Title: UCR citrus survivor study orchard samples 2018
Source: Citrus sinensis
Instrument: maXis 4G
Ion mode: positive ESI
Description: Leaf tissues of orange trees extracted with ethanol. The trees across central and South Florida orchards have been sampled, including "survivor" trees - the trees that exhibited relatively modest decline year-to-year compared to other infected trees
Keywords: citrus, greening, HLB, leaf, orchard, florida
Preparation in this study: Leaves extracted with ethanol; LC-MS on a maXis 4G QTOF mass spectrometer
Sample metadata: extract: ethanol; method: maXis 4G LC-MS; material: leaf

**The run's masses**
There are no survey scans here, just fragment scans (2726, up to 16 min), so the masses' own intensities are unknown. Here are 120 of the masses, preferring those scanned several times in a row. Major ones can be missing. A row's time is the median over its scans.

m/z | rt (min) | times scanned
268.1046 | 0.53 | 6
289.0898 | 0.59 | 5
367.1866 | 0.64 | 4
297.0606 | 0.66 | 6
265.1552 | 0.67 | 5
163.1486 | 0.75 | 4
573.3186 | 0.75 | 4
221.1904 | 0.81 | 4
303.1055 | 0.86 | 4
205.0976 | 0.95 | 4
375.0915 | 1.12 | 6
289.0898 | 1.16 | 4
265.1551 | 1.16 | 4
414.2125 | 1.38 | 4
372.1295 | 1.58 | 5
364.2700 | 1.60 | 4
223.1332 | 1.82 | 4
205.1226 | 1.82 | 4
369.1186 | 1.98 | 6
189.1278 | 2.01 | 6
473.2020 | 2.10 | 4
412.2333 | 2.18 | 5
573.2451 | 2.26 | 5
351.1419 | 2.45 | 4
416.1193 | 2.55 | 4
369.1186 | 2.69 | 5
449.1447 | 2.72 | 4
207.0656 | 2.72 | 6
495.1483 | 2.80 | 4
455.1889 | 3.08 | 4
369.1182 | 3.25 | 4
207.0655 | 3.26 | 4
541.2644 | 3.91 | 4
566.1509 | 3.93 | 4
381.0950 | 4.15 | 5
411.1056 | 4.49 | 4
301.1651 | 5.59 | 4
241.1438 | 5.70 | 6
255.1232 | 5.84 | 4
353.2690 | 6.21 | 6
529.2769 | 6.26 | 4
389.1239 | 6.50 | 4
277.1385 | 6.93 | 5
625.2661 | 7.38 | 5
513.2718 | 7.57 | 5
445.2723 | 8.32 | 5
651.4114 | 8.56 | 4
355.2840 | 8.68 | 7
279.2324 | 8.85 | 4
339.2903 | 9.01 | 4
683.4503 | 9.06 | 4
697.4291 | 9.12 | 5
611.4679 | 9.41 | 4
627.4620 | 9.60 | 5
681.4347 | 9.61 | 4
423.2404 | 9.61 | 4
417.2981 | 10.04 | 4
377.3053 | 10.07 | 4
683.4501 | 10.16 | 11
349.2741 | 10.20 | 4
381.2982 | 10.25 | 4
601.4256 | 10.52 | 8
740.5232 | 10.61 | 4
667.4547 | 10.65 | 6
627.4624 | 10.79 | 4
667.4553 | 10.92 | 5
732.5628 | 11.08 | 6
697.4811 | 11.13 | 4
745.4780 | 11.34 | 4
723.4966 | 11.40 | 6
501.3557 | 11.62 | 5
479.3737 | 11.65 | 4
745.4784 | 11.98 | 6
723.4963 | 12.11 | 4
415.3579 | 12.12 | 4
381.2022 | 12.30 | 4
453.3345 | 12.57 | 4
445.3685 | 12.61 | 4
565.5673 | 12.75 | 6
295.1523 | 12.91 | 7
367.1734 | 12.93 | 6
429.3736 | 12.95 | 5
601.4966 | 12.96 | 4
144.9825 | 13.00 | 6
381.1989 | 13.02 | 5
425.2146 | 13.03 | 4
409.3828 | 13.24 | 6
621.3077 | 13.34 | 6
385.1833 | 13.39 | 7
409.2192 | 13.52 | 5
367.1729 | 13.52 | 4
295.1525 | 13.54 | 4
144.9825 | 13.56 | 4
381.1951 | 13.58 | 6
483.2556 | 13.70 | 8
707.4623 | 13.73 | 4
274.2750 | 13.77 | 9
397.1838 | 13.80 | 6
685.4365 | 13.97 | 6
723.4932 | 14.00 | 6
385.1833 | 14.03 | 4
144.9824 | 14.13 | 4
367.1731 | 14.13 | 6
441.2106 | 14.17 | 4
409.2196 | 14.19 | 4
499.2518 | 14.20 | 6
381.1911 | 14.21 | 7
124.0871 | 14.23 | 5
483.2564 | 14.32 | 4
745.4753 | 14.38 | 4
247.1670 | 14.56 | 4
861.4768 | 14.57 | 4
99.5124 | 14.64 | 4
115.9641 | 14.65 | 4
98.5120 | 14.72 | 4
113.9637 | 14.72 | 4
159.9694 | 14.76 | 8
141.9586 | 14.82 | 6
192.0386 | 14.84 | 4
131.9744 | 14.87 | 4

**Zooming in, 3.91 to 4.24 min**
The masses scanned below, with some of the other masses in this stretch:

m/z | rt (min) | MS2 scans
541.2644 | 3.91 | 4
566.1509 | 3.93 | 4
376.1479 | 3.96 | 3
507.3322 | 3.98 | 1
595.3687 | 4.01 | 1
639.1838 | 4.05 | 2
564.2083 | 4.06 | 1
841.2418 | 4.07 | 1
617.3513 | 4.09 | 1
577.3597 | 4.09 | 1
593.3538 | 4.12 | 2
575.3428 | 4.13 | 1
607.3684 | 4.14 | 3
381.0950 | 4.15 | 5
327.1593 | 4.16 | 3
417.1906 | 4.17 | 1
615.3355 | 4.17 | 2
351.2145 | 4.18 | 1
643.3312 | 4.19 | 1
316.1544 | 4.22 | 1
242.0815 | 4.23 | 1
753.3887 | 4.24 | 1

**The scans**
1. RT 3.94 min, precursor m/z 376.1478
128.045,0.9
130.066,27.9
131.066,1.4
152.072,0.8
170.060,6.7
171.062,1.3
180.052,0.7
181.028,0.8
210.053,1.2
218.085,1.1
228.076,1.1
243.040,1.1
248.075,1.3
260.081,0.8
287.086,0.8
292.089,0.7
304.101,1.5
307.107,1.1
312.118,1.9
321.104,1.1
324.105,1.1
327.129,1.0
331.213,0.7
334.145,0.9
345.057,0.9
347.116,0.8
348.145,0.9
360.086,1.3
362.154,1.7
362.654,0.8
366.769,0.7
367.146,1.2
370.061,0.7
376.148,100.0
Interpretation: Tentative formulas, best first: C16H21F3N3O4+ 0.88. Top candidate: [M+H]+ of C16H20F3N3O4. Fragments with one fitting formula: 130.066 C9H8N+.

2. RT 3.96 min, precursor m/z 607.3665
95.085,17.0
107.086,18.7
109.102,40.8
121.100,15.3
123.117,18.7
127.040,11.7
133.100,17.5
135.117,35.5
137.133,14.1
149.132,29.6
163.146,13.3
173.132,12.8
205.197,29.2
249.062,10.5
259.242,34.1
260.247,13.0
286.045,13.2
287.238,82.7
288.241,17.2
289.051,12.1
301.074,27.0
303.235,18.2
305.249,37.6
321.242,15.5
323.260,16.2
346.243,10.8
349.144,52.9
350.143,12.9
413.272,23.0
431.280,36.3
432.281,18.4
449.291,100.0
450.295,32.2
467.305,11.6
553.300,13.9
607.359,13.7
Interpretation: Fragments with one fitting formula: 149.132 C11H17+, 135.117 C10H15+, 123.117 C9H15+, 109.102 C8H13+, 107.086 C8H11+.

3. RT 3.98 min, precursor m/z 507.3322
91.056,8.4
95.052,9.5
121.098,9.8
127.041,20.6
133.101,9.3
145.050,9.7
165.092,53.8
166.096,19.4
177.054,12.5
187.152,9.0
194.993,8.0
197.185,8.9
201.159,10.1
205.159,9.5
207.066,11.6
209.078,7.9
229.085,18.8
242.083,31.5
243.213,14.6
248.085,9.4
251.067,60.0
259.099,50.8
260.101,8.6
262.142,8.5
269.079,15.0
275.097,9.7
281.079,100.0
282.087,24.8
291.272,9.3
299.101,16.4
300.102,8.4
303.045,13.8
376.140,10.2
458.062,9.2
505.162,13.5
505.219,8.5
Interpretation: Best ion formula, uncertain: C29H47O7+. A better scan would help confirm this. Some main peaks are unassigned, so the spectrum may be mixed.

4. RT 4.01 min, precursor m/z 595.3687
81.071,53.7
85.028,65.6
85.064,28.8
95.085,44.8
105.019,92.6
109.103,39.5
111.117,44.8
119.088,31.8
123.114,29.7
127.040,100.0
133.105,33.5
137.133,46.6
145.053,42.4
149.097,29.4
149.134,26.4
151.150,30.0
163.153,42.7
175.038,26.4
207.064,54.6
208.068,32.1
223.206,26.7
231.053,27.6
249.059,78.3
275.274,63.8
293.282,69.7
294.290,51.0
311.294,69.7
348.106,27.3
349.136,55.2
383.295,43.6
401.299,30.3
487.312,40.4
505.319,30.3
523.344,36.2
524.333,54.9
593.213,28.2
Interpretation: Likely formula C29H54O12 ([M+H]+, ion C29H55O12+).

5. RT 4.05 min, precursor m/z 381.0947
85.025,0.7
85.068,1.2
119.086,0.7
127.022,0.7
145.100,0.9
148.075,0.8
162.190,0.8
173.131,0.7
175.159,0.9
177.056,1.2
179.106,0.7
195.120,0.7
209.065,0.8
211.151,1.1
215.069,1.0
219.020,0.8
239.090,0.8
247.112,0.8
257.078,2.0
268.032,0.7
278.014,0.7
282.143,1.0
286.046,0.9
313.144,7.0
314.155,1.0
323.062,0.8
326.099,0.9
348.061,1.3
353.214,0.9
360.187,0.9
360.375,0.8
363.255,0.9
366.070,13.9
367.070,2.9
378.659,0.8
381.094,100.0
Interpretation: Likely formula C19H18O7 ([M+Na]+, ion C19H18NaO7+).

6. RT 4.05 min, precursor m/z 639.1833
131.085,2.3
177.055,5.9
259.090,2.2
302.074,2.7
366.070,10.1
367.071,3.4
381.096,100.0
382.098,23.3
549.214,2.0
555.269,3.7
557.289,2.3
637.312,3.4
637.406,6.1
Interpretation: Best ion formula, uncertain: C33H31N6O4S2+. A better scan would help confirm this.

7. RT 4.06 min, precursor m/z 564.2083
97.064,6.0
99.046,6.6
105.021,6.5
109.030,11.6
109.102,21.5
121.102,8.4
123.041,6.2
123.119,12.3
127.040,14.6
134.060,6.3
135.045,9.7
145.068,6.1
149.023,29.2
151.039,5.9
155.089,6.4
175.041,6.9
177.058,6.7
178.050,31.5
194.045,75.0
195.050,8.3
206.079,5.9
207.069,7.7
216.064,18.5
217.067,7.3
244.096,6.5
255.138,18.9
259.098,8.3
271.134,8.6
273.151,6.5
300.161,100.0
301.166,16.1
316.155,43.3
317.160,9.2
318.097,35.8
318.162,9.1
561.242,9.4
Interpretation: Best ion formula, uncertain: C27H34NO12+.

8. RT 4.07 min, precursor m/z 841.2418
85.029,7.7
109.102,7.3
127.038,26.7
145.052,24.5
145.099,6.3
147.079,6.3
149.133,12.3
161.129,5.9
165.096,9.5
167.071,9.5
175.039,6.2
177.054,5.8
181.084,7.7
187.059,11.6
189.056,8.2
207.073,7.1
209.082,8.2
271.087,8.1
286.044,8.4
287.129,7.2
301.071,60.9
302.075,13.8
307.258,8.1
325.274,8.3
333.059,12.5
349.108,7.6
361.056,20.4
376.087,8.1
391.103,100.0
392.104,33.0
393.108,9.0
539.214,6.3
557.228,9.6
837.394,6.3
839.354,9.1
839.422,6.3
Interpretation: Best ion formula, uncertain: C37H45O22+.

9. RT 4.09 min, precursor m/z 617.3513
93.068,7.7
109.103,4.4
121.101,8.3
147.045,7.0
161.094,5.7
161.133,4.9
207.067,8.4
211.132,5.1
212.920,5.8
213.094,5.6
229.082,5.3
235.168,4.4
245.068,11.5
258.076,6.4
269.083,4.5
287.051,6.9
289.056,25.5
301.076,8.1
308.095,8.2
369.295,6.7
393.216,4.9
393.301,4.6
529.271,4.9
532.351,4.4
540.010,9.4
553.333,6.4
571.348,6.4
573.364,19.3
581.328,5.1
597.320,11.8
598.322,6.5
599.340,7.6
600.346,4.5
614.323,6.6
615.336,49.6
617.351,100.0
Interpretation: Appears at about the same time as scan 4, and the two masses fit one molecule, C29H54O12, as [M+H]+ there and [M+Na]+ here. The ion is then C29H54NaO12+.

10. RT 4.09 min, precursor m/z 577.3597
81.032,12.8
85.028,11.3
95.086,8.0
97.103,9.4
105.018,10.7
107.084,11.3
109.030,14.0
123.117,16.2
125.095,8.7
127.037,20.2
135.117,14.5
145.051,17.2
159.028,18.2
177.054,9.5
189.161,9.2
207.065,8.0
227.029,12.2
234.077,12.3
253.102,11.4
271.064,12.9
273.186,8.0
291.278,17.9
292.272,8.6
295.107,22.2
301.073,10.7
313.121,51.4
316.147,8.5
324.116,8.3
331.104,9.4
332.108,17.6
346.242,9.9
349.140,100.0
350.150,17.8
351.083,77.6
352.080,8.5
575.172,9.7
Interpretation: Best ion formula, uncertain: C29H53O11+. Another ion of the same compound would help confirm this. Some main peaks are unassigned, so the spectrum may be mixed.

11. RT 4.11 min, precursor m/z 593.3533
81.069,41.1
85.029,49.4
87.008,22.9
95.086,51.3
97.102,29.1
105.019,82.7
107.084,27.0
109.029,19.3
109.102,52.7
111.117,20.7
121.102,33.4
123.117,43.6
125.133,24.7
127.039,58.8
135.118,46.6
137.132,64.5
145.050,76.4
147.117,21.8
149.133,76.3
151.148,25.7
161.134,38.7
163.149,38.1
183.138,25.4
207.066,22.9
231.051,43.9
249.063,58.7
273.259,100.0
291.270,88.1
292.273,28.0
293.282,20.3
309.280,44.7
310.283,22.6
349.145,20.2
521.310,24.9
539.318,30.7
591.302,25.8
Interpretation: Likely formula C29H52O12 ([M+H]+, ion C29H53O12+).

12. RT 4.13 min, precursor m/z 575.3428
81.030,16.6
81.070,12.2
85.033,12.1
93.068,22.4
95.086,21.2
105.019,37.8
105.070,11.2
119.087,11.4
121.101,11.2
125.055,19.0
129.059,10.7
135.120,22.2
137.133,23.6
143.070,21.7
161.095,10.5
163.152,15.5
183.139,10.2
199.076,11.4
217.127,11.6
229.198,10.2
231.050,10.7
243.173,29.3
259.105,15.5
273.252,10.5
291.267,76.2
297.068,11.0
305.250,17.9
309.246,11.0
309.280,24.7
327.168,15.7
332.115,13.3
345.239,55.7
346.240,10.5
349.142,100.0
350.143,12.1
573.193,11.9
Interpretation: Best ion formula, uncertain: C29H51O11+. A better scan would help confirm this.

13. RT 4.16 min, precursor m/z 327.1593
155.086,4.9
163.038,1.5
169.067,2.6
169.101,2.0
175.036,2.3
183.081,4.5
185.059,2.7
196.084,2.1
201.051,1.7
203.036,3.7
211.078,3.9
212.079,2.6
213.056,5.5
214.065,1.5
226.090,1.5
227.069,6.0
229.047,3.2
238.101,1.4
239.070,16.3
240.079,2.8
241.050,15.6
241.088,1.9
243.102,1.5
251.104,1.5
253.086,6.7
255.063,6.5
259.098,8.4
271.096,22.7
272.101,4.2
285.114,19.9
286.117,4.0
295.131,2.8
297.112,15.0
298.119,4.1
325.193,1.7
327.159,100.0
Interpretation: Likely formula C20H22O4 ([M+H]+, ion C20H23O4+).
Ranked candidates for C20H22O4 [M+H]+: Dentatin, C=CC(C)(C)c1c2c(c(OC)c3ccc(=O)oc13)C=CC(C)(C)O2 (29%) | C=CC(C)(C)c1c(OC)c2c(c3ccc(=O)oc13)OC(C)(C)C=C2 (17%) | none of these (54%)

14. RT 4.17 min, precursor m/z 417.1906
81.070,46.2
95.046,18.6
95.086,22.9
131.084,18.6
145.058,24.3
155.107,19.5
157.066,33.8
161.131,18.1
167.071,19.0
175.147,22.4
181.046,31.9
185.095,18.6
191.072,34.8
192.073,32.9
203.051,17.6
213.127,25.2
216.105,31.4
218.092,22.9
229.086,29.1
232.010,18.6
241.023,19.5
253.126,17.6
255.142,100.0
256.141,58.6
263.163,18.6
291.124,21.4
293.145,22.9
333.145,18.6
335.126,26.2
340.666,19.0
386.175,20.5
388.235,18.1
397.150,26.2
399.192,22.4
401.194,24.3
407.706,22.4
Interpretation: Best ion formula, uncertain: C23H29O7+. A better scan would help confirm this.

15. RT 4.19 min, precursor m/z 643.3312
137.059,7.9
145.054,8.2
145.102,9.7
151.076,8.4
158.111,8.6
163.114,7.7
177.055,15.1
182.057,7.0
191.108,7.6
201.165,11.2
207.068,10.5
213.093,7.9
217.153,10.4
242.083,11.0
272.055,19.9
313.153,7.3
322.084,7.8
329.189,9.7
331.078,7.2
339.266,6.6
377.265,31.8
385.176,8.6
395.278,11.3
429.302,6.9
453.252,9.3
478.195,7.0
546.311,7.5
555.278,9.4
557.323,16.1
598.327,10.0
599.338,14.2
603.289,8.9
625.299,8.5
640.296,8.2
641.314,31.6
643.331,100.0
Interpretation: Fragments with one fitting formula: 151.076 C9H11O2+, 145.102 C11H13+.

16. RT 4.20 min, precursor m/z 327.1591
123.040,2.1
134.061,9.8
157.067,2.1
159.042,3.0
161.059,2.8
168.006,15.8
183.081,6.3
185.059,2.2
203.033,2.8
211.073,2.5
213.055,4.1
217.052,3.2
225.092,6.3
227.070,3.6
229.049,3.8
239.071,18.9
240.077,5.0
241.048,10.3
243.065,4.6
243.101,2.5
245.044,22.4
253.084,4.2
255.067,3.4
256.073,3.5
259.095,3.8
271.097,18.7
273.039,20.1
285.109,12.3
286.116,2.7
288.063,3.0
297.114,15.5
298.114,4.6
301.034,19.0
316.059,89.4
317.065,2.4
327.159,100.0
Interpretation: Best ion formula, uncertain: C20H23O4+. Some main peaks are unassigned, so the spectrum may be mixed.

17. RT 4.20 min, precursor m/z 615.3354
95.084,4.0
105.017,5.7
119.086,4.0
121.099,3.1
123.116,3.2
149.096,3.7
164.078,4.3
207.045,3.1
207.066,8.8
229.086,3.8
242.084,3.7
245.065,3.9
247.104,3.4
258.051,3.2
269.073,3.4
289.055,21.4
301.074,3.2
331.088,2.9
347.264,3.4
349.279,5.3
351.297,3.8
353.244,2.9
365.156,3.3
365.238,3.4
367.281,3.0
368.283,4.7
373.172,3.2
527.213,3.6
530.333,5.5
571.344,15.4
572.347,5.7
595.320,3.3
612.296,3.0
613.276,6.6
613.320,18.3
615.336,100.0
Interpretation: Appears at about the same time as scan 11, and together they fit one molecule, C29H52O12, as [M+H]+ there and [M+Na]+ here. The ion is then C29H52NaO12+.

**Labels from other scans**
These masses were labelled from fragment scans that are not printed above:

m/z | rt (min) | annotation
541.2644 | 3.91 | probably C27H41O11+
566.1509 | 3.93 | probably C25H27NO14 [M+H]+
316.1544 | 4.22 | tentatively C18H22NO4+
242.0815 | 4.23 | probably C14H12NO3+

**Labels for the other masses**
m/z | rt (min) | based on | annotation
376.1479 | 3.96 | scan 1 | unlabelled
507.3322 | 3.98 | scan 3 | tentatively C29H47O7+ (the spectrum may be mixed)
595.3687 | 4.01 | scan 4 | probably C29H54O12 [M+H]+
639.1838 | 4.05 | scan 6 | tentatively C33H31N6O4S2+
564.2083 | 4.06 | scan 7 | tentatively C27H34NO12+
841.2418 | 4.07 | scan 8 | tentatively C37H45O22+
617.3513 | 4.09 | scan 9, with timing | probably [M+Na]+ of the molecule that gives 595.3687 (C29H54O12)
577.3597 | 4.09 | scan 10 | tentatively C29H53O11+ (the spectrum may be mixed)
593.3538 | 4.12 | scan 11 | probably C29H52O12 [M+H]+
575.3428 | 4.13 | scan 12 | tentatively C29H51O11+
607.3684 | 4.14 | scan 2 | unlabelled
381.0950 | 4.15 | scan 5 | probably C19H18O7 [M+Na]+
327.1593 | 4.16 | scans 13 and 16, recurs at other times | probably C20H22O4 [M+H]+ (perhaps background, or a peak's tail)
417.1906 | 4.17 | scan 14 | tentatively C23H29O7+
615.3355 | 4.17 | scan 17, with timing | probably [M+Na]+ of the molecule that gives 593.3538 (C29H52O12)
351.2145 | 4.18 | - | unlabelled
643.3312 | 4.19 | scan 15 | unlabelled
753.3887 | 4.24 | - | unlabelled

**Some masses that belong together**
- At 4.01 min, 2 masses probably come from one molecule, C29H54O12: 595.3687 [M+H]+ and 617.3513 [M+Na]+.
- At 4.12 min, 2 masses probably come from one molecule, C29H52O12: 593.3538 [M+H]+ and 615.3355 [M+Na]+.